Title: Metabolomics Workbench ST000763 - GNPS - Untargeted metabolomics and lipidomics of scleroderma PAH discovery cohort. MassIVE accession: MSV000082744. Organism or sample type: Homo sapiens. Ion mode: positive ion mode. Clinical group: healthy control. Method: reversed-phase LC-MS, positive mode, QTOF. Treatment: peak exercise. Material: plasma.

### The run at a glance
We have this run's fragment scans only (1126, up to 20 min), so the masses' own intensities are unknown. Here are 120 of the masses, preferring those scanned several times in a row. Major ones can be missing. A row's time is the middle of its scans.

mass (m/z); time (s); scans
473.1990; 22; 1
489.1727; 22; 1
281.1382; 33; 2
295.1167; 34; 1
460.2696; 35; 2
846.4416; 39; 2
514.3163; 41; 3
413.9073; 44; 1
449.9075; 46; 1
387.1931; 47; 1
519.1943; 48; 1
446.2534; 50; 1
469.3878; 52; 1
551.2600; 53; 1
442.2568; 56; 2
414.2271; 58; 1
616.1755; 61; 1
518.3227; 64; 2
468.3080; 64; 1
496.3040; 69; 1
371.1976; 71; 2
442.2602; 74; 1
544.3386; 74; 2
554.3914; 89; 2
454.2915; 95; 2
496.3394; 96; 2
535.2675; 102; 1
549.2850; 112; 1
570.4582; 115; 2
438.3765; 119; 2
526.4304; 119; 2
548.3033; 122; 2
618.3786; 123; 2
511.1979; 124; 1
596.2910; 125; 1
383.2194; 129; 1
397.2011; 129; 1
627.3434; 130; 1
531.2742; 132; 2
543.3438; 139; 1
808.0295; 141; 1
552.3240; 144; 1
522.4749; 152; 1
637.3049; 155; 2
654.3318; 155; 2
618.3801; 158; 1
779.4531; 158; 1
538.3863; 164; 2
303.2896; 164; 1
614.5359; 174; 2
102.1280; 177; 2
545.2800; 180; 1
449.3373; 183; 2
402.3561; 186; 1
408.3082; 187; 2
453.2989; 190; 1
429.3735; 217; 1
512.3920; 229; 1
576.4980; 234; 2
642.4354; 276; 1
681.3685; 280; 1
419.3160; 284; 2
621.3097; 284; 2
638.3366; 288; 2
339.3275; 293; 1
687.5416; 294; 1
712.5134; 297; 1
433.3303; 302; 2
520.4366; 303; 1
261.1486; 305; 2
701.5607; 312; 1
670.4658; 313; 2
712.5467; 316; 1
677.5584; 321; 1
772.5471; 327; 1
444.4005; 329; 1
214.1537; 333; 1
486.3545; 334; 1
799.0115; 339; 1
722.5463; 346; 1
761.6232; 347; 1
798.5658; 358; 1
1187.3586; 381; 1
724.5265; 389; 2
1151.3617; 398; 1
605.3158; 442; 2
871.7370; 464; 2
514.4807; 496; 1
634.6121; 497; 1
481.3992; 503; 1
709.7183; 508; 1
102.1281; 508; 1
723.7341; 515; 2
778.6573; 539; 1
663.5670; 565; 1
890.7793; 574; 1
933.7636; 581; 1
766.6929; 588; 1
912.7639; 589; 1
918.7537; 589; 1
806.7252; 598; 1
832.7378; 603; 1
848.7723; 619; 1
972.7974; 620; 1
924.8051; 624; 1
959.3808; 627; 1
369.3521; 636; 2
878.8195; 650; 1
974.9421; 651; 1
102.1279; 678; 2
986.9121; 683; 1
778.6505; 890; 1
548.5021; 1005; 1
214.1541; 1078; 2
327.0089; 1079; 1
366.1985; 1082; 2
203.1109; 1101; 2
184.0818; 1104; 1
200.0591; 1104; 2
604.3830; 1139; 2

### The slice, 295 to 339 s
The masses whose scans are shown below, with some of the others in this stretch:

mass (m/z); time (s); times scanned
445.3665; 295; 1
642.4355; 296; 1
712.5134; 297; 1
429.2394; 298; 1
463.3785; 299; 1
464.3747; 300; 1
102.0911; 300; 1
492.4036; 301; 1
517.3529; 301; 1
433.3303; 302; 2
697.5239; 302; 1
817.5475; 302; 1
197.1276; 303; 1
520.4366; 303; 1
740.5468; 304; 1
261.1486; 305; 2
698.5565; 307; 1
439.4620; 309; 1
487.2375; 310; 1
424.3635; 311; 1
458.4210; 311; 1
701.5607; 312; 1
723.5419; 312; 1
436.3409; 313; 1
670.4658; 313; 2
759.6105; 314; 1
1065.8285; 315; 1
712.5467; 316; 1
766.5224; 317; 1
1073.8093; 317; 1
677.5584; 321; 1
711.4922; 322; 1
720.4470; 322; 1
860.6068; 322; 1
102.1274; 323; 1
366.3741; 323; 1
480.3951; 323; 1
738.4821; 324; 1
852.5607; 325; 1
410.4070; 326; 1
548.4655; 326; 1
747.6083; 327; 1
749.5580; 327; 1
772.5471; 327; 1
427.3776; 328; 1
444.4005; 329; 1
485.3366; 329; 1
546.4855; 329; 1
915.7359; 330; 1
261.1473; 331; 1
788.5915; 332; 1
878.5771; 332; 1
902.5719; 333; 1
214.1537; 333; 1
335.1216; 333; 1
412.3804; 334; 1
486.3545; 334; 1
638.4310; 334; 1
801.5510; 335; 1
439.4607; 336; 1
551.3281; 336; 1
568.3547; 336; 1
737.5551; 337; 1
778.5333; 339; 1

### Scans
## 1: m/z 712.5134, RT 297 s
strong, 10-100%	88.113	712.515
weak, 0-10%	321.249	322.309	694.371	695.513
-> Low-mass fragments fit 88.113 C5H14N+. Candidate ion formulas, none certain: C43H70NO7+, score 0.16.

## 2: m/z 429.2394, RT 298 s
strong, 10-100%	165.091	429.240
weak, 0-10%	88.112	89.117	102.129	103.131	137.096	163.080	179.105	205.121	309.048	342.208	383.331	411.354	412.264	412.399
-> Tentative composition C24H38KO4+. This ion alone may not settle the call. Confidence 0.52.
Assigned peaks: 165.091 = C10H13O2+ | 205.121 = C13H17O2+ | 429.240 = precursor

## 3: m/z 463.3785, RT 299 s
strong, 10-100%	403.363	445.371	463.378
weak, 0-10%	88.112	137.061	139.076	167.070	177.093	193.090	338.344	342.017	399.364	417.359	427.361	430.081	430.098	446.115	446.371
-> Tentative composition C29H51O4+.

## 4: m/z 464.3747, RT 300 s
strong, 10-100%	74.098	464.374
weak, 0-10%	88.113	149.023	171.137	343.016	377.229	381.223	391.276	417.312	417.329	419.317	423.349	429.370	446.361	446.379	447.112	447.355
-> Tentative composition C28H50NO4+. This scan alone may not settle the call.

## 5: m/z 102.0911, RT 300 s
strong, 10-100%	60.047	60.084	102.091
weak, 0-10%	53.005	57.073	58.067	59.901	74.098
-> Tentative composition C5H12NO+.

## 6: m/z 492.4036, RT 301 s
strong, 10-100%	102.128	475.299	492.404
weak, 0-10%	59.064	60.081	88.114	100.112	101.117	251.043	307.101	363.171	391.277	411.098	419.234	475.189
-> Low-mass fragments fit 102.128 C6H16N+. Candidate ion formulas, none certain: C30H54NO4+, score 0.35.

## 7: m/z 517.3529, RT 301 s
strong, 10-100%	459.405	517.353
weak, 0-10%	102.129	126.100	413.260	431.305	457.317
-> Tentative composition C29H50NaO6+. This ion alone may not settle the call.

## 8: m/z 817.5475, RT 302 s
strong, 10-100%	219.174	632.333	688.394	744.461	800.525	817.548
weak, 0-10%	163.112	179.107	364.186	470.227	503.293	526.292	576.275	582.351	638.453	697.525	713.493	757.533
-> Tentative composition C48H73N4O7+. This scan alone may not settle the call. Confidence 0.70.
Assigned peaks: 163.112 = C11H15O+ | 179.107 = C11H15O2+ | 219.174 = C15H23O+ | 364.186 = C18H26N3O5+ | 470.227 = C25H32N3O6+ | 503.293 = C31H39N2O4+ | 576.275 = C32H38N3O7+ | 582.351 = C33H48N3O6+ | 632.333 = C36H46N3O7+ | 688.394 = C40H54N3O7+ | 713.493 = C45H65N2O5+ | 744.461 = C44H62N3O7+ (C4H11N lost) | 800.525 = C48H70N3O7+ (NH3 lost) | 817.548 = precursor

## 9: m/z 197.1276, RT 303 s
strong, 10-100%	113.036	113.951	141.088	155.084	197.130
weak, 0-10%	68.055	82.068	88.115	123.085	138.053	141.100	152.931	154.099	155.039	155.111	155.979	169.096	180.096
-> Tentative composition C10H17N2O2+. This scan alone may not settle the call.

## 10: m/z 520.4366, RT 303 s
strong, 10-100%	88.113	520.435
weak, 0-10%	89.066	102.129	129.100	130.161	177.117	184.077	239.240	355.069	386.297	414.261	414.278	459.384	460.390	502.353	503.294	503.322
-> Low-mass fragments fit 88.113 C5H14N+. Candidate ion formulas, none certain: C32H58NO4+, score 0.25.

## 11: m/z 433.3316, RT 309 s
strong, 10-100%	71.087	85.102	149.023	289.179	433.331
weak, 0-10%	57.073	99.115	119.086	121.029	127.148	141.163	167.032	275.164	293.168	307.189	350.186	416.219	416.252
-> C27H45O4+; most likely C27H44O4 as [M+H]+. No structure assigned. Confidence 1.00. Class: Benzene and substituted derivatives.
Assigned peaks: 85.102 = C6H13+ | 127.148 = C9H19+ | 141.163 = C10H21+ | 149.023 = C8H5O3+ | 275.164 = C17H23O3+ | 289.179 = C18H25O3+ | 307.189 = C18H27O4+ | 433.331 = precursor

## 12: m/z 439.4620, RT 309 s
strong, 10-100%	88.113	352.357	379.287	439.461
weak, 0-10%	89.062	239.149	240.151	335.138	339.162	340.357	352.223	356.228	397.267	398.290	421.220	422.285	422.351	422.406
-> C28H59N2O+; most likely C28H59N2O as [M]+. No structure assigned. Confidence 0.73.
Assigned peaks: 88.113 = C5H14N+ | 352.357 = C23H46NO+ (C5H13N lost) | 439.461 = precursor
Chance of each structure for C28H59N2O [M]+: CCCCCCCCCCCCCCCCCCCCCC(=O)NC[N+](C)(C)CCC (in silico), p=0.14 | not listed, p=0.86

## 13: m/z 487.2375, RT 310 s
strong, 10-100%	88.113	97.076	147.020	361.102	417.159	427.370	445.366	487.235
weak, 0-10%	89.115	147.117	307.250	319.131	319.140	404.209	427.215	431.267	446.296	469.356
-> Tentative composition C24H41O6P2+. This scan alone may not settle the call.

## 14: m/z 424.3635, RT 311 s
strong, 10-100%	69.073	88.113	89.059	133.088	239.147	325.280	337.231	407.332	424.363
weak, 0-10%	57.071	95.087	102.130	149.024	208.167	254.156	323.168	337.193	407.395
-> Tentative composition C22H50NO6+. The call may need more than this one scan. Confidence 0.64.
Assigned peaks: 239.147 = C10H23O6+ | 424.363 = precursor

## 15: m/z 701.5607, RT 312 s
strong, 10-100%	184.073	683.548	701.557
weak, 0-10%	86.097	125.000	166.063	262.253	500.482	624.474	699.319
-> sphingomyelin; SM 34:2;O2; C39H77N2O6P; [M+H]+.
Assigned peaks: 125.000 = C2H6O4P+ | 184.073 = C5H15NO4P+ | 683.548 = C39H76N2O5P+ (H2O lost) | 701.557 = precursor

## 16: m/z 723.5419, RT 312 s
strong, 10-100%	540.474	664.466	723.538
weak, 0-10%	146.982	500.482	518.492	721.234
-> Elutes with scan 15, and the two masses fit one molecule, C39H77N2O6P, as [M+H]+ there and [M+Na]+ here. That would make the ion C39H77N2NaO6P+.
Assigned peaks: 664.466 = C36H68NNaO6P+ (C3H9N lost) | 723.538 = precursor

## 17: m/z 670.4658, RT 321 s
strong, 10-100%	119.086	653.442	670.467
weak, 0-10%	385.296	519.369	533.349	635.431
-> C40H64NO7+; most likely C40H60O7 as [M+NH4]+. No structure assigned. Confidence 0.79.
Assigned peaks: 119.086 = C9H11+ | 519.369 = C31H51O6+ | 653.442 = C40H61O7+ (NH3 lost) | 670.467 = precursor

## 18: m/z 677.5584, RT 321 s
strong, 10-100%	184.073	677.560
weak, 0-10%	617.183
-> Probably SM 32:0;O2, C37H77N2O6P, as [M+H]+. This scan alone may not settle the call. Confidence 0.80.
Assigned peaks: 184.073 = C5H15NO4P+ | 677.560 = precursor

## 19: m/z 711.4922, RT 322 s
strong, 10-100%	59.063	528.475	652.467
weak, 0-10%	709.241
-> Tentative composition C42H67N2O7+. This ion alone may not settle the call. Confidence 0.81.

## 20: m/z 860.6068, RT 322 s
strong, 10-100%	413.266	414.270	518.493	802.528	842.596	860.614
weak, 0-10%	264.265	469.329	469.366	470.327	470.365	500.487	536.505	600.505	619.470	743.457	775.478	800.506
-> C46H86NO13+; most likely C46H85NO13 as [M+H]+. No structure assigned. Confidence 0.94. Class: Sphingolipids.
Assigned peaks: 413.266 = C26H37O4+ | 414.270 = C18H40NO9+ | 469.329 = C30H45O4+ | 469.366 = C31H49O3+ | 470.327 = C29H44NO4+ | 470.365 = C30H48NO3+ | 500.487 = C34H62NO+ | 518.493 = C34H64NO2+ | 536.505 = C34H66NO3+ | 802.528 = C42H76NO13+ (C4H10 lost) | 842.596 = C46H84NO12+ (H2O lost) | 860.614 = precursor

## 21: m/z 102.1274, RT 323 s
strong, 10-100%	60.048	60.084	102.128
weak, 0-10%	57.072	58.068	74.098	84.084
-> Tentative composition C6H16N+.

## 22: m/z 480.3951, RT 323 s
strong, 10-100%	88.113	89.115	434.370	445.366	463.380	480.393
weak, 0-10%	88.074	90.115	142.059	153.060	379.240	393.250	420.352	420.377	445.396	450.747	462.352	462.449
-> Tentative composition C29H52NO4+. What was isolated is the M+2 isotope of that ion.

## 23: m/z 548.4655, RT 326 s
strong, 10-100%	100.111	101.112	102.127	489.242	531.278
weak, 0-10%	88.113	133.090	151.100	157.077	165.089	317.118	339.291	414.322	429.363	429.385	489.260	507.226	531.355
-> Tentatively the lipid CAR 25:0 (C32H63NO4, [M+Na]+). This ion alone may not settle the call. Confidence 0.56.
Assigned peaks: 88.113 = C5H14N+ | 100.111 = C6H14N+ | 102.127 = C6H16N+ | 165.089 = C8H14NaO2+

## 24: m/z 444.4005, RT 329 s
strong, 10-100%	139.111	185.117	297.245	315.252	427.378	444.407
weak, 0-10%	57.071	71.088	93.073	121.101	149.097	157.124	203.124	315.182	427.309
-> C26H54NO4+; most likely C26H50O4 as [M+NH4]+. No structure assigned. Confidence 1.00.
Assigned peaks: 121.101 = C9H13+ | 139.111 = C9H15O+ | 185.117 = C10H17O3+ | 315.252 = C18H35O4+ | 427.378 = C26H51O4+ (NH3 lost) | 444.407 = precursor

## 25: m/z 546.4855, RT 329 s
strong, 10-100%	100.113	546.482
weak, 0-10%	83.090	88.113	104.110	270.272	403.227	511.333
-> Low-mass fragments fit 100.113 C6H14N+. Candidate ion formulas, none certain: C35H64NO3+, score 0.29.

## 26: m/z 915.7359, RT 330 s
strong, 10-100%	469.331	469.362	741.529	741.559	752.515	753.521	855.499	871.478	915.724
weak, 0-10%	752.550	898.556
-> Tentative composition C58H100NaO6+. This scan alone may not settle the call. Confidence 0.70.
Assigned peaks: 469.362 = C29H50NaO3+

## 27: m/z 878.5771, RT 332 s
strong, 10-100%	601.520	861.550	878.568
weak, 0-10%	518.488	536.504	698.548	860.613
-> phosphatidylinositol; PI 36:3; C45H81O13P; [M+NH4]+.
Assigned peaks: 601.520 = C39H69O4+ | 861.550 = C45H82O13P+ (NH3 lost) | 878.568 = precursor

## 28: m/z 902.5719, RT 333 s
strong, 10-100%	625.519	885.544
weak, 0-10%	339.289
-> C47H85NO13P+; most likely C47H81O13P as [M+NH4]+. No structure assigned. Confidence 0.82.
Assigned peaks: 339.289 = C21H39O3+ | 885.544 = C47H82O13P+ (NH3 lost)

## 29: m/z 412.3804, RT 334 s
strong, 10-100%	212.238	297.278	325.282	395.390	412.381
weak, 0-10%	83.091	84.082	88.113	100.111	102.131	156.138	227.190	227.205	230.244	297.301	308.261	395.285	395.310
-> C25H50NO3+; most likely C25H49NO3 as [M+H]+. No structure assigned. This scan alone may not settle the call. Confidence 0.74.
Assigned peaks: 88.113 = C5H14N+ | 100.111 = C6H14N+ | 156.138 = C9H18NO+ | 212.238 = C14H30N+ | 297.278 = C19H37O2+ | 412.381 = precursor
Chance of each structure for C25H49NO3 [M+H]+: 2-(octadecanoylamino)heptanoic acid, CCCCCCCCCCCCCCCCCC(=O)NC(CCCCC)C(=O)O, p=0.37 | not listed, p=0.63

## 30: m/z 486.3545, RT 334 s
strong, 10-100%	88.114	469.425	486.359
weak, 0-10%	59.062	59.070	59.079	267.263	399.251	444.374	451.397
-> Tentative composition C28H49NNaO4+. This ion alone may not settle the call.

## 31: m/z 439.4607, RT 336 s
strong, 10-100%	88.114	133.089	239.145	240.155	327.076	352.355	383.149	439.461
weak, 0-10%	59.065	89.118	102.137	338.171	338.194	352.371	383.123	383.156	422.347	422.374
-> Tentative composition C28H59N2O+. This scan alone may not settle the call.

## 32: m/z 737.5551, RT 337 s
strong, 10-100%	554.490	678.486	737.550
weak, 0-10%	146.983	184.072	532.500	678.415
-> C40H79N2NaO6P+; most likely C40H79N2O6P as [M+Na]+. No structure assigned. Confidence 0.99.
Assigned peaks: 678.486 = C37H70NNaO6P+ (C3H9N lost) | 737.550 = precursor

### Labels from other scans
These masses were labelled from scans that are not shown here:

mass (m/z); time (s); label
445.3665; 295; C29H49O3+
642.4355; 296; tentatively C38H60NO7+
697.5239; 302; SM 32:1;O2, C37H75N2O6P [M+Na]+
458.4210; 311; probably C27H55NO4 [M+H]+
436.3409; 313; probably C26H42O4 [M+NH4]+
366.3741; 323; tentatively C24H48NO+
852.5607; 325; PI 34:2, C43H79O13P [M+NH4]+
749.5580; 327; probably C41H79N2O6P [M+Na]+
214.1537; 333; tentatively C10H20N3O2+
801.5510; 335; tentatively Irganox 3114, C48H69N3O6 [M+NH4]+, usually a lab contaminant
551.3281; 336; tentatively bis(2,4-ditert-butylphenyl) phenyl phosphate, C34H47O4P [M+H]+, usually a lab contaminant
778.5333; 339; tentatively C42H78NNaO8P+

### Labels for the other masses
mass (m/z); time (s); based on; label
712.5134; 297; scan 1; unassigned
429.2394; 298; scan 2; tentatively C24H38KO4+
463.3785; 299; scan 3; tentatively C29H51O4+
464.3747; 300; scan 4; tentatively C28H50NO4+
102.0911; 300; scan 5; tentatively C5H12NO+
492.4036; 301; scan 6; unassigned
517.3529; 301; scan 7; tentatively C29H50NaO6+
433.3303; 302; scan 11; probably C27H44O4 [M+H]+
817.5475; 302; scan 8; tentatively C48H73N4O7+
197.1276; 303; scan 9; tentatively C10H17N2O2+
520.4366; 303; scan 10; unassigned
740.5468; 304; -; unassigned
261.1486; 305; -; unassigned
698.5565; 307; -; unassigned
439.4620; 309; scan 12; probably C28H59N2O [M]+
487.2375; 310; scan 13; tentatively C24H41O6P2+
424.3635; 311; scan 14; tentatively C22H50NO6+
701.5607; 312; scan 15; SM 34:2;O2, C39H77N2O6P [M+H]+
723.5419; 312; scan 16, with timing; probably [M+Na]+ of the molecule that gives 701.5607 (SM 34:2;O2)
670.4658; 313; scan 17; probably C40H60O7 [M+NH4]+
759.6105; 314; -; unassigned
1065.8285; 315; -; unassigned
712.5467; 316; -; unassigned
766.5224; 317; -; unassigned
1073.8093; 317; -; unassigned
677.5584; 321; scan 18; likely SM 32:0;O2, C37H77N2O6P [M+H]+
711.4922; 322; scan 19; tentatively C42H67N2O7+
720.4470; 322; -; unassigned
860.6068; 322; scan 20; probably C46H85NO13 [M+H]+
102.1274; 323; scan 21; tentatively C6H16N+
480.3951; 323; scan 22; perhaps an isotope peak of C29H52NO4+
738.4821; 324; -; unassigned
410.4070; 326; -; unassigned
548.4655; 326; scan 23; tentatively CAR 25:0, C32H63NO4 [M+Na]+
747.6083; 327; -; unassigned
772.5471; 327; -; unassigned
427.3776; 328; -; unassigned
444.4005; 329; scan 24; probably C26H50O4 [M+NH4]+
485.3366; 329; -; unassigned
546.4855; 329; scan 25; unassigned
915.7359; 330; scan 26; tentatively C58H100NaO6+
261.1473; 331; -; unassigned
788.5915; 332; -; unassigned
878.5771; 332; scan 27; PI 36:3, C45H81O13P [M+NH4]+
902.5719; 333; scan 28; probably C47H81O13P [M+NH4]+
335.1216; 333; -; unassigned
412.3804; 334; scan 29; probably C25H49NO3 [M+H]+
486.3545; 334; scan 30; tentatively C28H49NNaO4+
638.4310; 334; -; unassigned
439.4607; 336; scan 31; tentatively C28H59N2O+
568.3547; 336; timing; probably [M+NH4]+ of the molecule that gives 551.3281 (tentatively bis(2,4-ditert-butylphenyl) phenyl phosphate), usually a lab contaminant
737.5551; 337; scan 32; probably C40H79N2O6P [M+Na]+

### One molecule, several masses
- At 312 s, 2 masses probably come from one molecule, SM 34:2;O2 (C39H77N2O6P): 701.5607 [M+H]+ and 723.5419 [M+Na]+.
- At 336 s, 2 masses probably come from one molecule, tentatively bis(2,4-ditert-butylphenyl) phenyl phosphate (C34H47O4P), usually a lab contaminant: 551.3281 [M+H]+ and 568.3547 [M+NH4]+.